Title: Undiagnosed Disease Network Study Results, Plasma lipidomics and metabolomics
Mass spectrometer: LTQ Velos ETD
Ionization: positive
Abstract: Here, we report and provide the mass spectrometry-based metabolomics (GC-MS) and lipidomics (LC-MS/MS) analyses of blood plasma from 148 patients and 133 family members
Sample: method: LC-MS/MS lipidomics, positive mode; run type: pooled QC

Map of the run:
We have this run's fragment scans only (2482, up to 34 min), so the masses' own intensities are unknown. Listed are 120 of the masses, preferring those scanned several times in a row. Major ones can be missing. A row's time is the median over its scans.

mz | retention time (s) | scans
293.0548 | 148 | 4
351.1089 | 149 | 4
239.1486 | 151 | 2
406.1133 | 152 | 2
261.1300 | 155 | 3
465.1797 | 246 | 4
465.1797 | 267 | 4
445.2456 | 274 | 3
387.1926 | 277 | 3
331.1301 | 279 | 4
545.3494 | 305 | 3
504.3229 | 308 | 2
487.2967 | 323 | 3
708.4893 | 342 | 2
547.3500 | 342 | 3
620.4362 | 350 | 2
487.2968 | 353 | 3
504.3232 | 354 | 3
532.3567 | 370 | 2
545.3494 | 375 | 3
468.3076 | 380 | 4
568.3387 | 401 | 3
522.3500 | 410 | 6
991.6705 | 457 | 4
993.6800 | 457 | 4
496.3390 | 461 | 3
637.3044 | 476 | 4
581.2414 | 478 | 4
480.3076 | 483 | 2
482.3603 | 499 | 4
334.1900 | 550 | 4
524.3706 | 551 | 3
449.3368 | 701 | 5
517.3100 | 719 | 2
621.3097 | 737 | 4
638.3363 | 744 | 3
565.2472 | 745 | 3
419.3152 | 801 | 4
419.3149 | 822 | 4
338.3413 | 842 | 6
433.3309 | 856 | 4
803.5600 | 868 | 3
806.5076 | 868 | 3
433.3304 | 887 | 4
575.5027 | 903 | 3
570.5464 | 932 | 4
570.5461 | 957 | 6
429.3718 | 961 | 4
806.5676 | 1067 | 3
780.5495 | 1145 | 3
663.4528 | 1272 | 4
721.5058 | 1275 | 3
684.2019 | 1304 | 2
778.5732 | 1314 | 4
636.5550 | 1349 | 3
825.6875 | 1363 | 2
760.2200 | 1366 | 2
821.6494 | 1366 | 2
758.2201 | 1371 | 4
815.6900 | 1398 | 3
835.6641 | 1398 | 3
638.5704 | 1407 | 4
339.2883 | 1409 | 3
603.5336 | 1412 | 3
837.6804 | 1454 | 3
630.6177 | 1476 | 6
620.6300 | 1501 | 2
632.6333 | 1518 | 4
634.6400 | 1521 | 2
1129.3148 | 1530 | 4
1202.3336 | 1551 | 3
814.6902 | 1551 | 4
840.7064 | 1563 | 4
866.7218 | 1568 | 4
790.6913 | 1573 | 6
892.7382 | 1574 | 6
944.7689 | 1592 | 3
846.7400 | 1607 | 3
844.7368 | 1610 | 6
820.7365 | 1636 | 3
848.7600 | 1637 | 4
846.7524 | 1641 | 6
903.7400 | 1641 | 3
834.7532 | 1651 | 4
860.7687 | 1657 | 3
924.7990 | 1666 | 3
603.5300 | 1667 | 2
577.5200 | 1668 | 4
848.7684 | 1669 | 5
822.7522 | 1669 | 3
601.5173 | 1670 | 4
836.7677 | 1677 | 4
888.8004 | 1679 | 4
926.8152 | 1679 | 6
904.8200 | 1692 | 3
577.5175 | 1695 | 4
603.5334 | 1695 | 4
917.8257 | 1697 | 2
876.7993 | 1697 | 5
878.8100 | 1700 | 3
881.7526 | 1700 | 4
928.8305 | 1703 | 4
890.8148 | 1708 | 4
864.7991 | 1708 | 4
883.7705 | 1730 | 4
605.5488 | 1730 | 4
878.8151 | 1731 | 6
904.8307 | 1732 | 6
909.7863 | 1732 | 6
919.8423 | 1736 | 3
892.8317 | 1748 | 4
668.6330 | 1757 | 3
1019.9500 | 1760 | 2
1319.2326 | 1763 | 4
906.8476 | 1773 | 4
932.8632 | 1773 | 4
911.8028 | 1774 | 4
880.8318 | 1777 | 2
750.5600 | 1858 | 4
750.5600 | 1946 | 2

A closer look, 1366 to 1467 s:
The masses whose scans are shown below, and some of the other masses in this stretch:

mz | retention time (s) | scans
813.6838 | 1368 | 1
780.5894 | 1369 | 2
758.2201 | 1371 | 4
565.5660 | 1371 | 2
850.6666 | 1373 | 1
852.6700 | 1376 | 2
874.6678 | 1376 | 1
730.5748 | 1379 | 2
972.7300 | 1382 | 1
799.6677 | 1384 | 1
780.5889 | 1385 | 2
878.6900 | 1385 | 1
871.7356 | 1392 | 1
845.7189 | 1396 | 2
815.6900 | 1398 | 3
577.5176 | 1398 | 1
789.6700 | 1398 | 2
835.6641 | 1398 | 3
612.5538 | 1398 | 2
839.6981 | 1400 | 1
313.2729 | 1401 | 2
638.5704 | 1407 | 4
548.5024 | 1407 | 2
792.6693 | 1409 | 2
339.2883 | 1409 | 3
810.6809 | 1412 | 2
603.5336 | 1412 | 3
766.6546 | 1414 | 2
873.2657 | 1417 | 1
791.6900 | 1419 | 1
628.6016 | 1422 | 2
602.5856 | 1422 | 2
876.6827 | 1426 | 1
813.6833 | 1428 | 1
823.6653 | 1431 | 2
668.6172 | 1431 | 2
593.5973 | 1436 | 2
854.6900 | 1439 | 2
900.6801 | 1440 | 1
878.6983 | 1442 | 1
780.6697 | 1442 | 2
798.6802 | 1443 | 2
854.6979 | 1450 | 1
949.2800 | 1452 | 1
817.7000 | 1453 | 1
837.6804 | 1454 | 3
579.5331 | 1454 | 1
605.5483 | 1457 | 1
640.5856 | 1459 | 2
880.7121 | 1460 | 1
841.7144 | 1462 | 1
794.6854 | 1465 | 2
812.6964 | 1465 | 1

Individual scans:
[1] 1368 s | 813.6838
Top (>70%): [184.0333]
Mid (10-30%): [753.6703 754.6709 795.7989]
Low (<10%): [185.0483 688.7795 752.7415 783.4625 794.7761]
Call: Best ion formula, uncertain: C47H94N2O6P+. A better scan would help confirm this. Much of the strong signal is not assigned to this ion.

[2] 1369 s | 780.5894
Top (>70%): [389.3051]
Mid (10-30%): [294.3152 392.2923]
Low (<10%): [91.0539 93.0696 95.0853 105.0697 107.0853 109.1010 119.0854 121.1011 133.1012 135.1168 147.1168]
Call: Ion formula C45H83NO7P+; adduct and structure open. Confidence 1.00. Class: Glycerophospholipids.
Peak formulas, by exact mass:
93.0696 C7H9+
95.0853 C7H11+
119.0854 C9H11+
121.1011 C9H13+
294.3152 C20H40N+
389.3051 C25H41O3+
392.2923 C20H43NO4P+

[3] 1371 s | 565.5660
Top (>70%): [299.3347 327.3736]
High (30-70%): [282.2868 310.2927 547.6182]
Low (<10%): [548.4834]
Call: Ion formula C36H73N2O2+; adduct and structure open. A better scan would help confirm this. Much of the strong signal is not assigned to this ion.

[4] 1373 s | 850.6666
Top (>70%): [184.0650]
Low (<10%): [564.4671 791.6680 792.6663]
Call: Tentatively the lipid PC 42:3 (C50H94NO8P, [M+H-H2O]+). Confidence 0.59.

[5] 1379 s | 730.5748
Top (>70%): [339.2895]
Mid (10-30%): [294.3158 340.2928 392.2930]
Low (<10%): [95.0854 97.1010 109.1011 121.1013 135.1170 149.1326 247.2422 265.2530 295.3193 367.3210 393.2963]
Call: Ion formula C41H81NO7P+; adduct and structure open. Confidence 0.99. Class: Glycerophospholipids.
Peak formulas, by exact mass:
294.3158 C20H40N+
339.2895 C21H39O3+

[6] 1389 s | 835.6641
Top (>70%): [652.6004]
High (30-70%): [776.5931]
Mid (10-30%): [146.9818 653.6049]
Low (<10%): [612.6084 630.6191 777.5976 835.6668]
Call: Lipid SM 42:2;O2 (C47H93N2O6P, [M+Na]+); chains and positions are not fixed. Confidence 0.93.
Peak formulas, by exact mass:
146.9818 C2H5NaO4P+
776.5931 C44H84NNaO6P+ (C3H9N lost)
835.6668 precursor

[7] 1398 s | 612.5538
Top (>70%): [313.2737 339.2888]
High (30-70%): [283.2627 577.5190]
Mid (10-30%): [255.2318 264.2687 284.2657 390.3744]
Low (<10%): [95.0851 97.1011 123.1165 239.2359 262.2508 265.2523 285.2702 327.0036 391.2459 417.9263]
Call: Ion formula C37H74NO5+; adduct and structure open. Confidence 1.00.
Peak formulas, by exact mass:
95.0851 C7H11+
97.1011 C7H13+
123.1165 C9H15+
239.2359 C16H31O+
255.2318 C16H31O2+
264.2687 C18H34N+
265.2523 C18H33O+
283.2627 C18H35O2+
313.2737 C19H37O3+
339.2888 C21H39O3+
577.5190 C37H69O4+ (H2O + NH3 lost)

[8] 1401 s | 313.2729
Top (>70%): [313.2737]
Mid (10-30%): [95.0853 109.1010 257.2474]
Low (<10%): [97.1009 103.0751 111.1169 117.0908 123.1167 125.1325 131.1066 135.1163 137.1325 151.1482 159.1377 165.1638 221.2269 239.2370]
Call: Ion formula C19H37O3+; adduct and structure open. Confidence 1.00. Class: Glycerolipids.
Peak formulas, by exact mass:
95.0853 C7H11+
97.1009 C7H13+
103.0751 C5H11O2+
109.1010 C8H13+
111.1169 C8H15+
117.0908 C6H13O2+
123.1167 C9H15+
125.1325 C9H17+
131.1066 C7H15O2+
135.1163 C10H15+
137.1325 C10H17+
151.1482 C11H19+
159.1377 C9H19O2+
165.1638 C12H21+
221.2269 C16H29+ (C3H8O3 lost)
239.2370 C16H31O+ (C3H6O2 lost)
257.2474 C16H33O2+ (C3H4O lost)
313.2737 precursor

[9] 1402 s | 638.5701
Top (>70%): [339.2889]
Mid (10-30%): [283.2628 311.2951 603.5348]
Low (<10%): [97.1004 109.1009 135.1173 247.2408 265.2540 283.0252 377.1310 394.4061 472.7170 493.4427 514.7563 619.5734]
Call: The fragments point to diacylglycerol: DG 18:1_18:1, C39H72O5, [M+NH4]+.
Peak formulas, by exact mass:
109.1009 C8H13+
135.1173 C10H15+
283.2628 C18H35O2+
311.2951 C20H39O2+
339.2889 C21H39O3+
603.5348 C39H71O4+ (H2O + NH3 lost)

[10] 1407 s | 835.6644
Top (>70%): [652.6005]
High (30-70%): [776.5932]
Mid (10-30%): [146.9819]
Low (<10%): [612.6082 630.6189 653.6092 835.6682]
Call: Lipid SM 42:2;O2 (C47H93N2O6P, [M+Na]+); chains and positions are not fixed. Confidence 0.94.
Peak formulas, by exact mass:
146.9819 C2H5NaO4P+
776.5932 C44H84NNaO6P+ (C3H9N lost)
835.6682 precursor

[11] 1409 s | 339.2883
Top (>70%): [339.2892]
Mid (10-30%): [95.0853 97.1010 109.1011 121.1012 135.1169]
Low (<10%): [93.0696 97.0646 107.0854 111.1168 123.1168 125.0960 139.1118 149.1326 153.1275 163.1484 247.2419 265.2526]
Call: Ion formula C21H39O3+; adduct and structure open. Possibly formed in the source. Confidence 1.00.
Peak formulas, by exact mass:
93.0696 C7H9+
95.0853 C7H11+
97.0646 C6H9O+
97.1010 C7H13+
107.0854 C8H11+
109.1011 C8H13+
111.1168 C8H15+
121.1012 C9H13+
123.1168 C9H15+
125.0960 C8H13O+
135.1169 C10H15+
139.1118 C9H15O+
149.1326 C11H17+
153.1275 C10H17O+
163.1484 C12H19+
247.2419 C18H31+ (C3H8O3 lost)
265.2526 C18H33O+ (C3H6O2 lost)
339.2892 precursor

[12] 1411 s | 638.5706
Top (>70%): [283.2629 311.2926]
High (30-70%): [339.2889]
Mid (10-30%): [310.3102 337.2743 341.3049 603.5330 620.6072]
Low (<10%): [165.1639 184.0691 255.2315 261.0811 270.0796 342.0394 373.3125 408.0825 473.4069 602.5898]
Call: Ion formula C39H76NO5+; adduct and structure open. Confidence 1.00.
Peak formulas, by exact mass:
165.1639 C12H21+
255.2315 C16H31O2+
283.2629 C18H35O2+
310.3102 C20H40NO+
337.2743 C21H37O3+
339.2889 C21H39O3+
341.3049 C21H41O3+
603.5330 C39H71O4+ (H2O + NH3 lost)

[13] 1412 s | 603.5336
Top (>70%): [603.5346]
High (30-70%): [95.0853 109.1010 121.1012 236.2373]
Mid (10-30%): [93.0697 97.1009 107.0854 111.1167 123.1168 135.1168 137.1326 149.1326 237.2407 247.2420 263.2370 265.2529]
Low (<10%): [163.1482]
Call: C39H71O4+; most likely C39H72O5 as [M+H-H2O]+. No structure assigned. Confidence 0.87. Class: Glycerolipids.
Peak formulas, by exact mass:
93.0697 C7H9+
95.0853 C7H11+
97.1009 C7H13+
107.0854 C8H11+
109.1010 C8H13+
111.1167 C8H15+
121.1012 C9H13+
123.1168 C9H15+
135.1168 C10H15+
137.1326 C10H17+
149.1326 C11H17+
163.1482 C12H19+
247.2420 C18H31+
263.2370 C18H31O+
265.2529 C18H33O+
603.5346 precursor

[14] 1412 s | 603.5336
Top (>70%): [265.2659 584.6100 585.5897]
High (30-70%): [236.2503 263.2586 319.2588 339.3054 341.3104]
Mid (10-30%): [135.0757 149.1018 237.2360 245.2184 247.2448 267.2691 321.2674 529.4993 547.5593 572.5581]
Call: Best ion formula, uncertain: C39H71O4+.

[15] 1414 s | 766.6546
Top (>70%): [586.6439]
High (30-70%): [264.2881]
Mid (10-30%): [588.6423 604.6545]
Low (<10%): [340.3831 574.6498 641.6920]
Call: Ion formula C46H88NO7+; adduct and structure open. A better scan would help confirm this.

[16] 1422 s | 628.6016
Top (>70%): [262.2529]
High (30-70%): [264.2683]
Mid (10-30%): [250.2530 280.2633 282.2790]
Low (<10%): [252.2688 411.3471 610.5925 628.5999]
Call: Cer 42:3;O2, C42H79NO3, [M+H-H2O]+; ceramide by its class-specific fragments.
Peak formulas, by exact mass:
250.2530 C17H32N+
252.2688 C17H34N+
262.2529 C18H32N+
264.2683 C18H34N+
280.2633 C18H34NO+
282.2790 C18H36NO+
610.5925 C42H76NO+ (H2O lost)
628.5999 precursor

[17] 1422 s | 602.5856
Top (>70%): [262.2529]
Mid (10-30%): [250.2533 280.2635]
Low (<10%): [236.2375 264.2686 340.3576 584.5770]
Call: Ion formula C40H76NO2+; adduct and structure open. Confidence 1.00.
Peak formulas, by exact mass:
236.2375 C16H30N+
250.2533 C17H32N+
262.2529 C18H32N+
264.2686 C18H34N+
280.2635 C18H34NO+

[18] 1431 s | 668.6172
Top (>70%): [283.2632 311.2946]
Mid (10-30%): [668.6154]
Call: Best ion formula, uncertain: C41H82NO5+.
Peak formulas, by exact mass:
283.2632 C18H35O2+
311.2946 C20H39O2+
668.6154 precursor

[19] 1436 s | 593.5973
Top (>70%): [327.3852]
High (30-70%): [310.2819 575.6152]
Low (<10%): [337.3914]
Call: Ion formula C38H77N2O2+; adduct and structure open. A better scan would help confirm this.

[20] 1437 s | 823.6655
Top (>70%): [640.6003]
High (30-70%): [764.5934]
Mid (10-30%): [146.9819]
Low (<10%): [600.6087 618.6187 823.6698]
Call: C46H93N2NaO6P+; most likely C46H93N2O6P as [M+Na]+. No structure assigned. Confidence 0.92. Class: Sphingolipids.
Peak formulas, by exact mass:
146.9819 C2H5NaO4P+
764.5934 C43H84NNaO6P+ (C3H9N lost)
823.6698 precursor

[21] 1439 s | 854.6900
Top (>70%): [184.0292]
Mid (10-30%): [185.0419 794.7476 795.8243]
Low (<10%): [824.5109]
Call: Best ion formula, uncertain: C50H95NO7P+. What was isolated is the M+2 isotope of that ion. Confidence 0.68.

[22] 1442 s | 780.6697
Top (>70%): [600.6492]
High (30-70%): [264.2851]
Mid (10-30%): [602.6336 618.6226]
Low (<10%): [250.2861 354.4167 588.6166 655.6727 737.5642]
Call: Best ion formula, uncertain: C47H90NO7+.

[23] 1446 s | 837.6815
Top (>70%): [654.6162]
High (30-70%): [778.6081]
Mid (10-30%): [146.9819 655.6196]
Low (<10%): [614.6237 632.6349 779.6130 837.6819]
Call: C47H95N2NaO6P+; most likely C47H95N2O6P as [M+Na]+. No structure assigned. Confidence 0.99.
Peak formulas, by exact mass:
146.9819 C2H5NaO4P+
778.6081 C44H86NNaO6P+ (C3H9N lost)
837.6819 precursor

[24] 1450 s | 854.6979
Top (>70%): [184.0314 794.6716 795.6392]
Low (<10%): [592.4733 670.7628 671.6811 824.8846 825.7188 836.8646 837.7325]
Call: Best ion formula, uncertain: C50H97NO7P+. A better scan would help confirm this.

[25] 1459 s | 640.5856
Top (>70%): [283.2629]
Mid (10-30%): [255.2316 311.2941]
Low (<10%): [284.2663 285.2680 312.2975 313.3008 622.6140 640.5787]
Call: Best ion formula, uncertain: C39H78NO5+.
Peak formulas, by exact mass:
255.2316 C16H31O2+
283.2629 C18H35O2+
311.2941 C20H39O2+

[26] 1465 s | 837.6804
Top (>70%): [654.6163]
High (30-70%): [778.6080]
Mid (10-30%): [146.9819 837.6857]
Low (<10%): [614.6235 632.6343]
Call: Probably SM 42:1;O2, C47H95N2O6P, as [M+Na]+. Confidence 0.83.
Peak formulas, by exact mass:
146.9819 C2H5NaO4P+
778.6080 C44H86NNaO6P+ (C3H9N lost)
837.6857 precursor

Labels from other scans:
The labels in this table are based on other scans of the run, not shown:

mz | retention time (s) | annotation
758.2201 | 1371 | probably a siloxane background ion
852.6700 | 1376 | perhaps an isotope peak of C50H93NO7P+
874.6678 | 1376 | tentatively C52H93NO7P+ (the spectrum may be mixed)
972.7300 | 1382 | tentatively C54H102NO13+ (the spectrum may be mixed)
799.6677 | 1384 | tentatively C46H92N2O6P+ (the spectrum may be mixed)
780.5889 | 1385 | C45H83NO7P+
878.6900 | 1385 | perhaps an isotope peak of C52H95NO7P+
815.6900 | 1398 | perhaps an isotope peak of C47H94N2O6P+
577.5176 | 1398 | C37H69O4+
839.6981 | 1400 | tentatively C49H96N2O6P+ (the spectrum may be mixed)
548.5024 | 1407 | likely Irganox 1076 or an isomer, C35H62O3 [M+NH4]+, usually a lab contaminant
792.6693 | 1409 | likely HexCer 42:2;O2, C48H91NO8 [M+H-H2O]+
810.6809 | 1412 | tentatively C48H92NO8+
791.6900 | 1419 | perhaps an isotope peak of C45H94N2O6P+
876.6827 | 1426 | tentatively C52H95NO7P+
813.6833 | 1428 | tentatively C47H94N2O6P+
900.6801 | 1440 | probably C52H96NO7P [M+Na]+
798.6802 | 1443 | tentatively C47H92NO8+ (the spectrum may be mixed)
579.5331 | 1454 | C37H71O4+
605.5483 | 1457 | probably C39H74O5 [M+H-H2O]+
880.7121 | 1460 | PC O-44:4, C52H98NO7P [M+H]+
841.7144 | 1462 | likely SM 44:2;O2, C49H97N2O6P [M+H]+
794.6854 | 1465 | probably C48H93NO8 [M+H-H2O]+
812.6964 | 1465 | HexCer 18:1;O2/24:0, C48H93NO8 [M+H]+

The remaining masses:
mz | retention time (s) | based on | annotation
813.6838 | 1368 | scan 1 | tentatively C47H94N2O6P+ (the spectrum may be mixed)
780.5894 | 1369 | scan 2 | C45H83NO7P+
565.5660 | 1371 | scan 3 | probably C36H73N2O2+ (the spectrum may be mixed)
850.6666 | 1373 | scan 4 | tentatively PC 42:3, C50H94NO8P [M+H-H2O]+
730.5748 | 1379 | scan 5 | C41H81NO7P+
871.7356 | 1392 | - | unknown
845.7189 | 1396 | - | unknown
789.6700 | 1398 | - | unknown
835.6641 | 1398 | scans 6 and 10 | SM 42:2;O2, C47H93N2O6P [M+Na]+
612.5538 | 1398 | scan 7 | C37H74NO5+
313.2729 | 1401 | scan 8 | C19H37O3+
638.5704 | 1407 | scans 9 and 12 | DG 18:1_18:1, C39H72O5 [M+NH4]+
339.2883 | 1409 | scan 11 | C21H39O3+
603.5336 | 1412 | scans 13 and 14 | probably C39H72O5 [M+H-H2O]+
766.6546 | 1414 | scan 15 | probably C46H88NO7+
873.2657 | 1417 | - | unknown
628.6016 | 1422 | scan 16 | Cer 42:3;O2, C42H79NO3 [M+H-H2O]+
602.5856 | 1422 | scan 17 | C40H76NO2+
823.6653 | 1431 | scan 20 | probably C46H93N2O6P [M+Na]+
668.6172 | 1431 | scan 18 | tentatively C41H82NO5+
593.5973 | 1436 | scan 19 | probably C38H77N2O2+
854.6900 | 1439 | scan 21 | perhaps an isotope peak of C50H95NO7P+
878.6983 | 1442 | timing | probably [M+H]+ of the molecule that gives 900.6801 (C52H96NO7P)
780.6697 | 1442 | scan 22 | tentatively C47H90NO7+
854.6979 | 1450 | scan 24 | tentatively C50H97NO7P+
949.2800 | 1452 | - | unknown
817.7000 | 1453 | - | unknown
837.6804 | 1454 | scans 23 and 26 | likely SM 42:1;O2, C47H95N2O6P [M+Na]+
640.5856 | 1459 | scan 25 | tentatively C39H78NO5+

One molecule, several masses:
- At 1440 s, 2 masses probably come from one molecule, C52H96NO7P: 900.6801 [M+Na]+ and 878.6983 [M+H]+.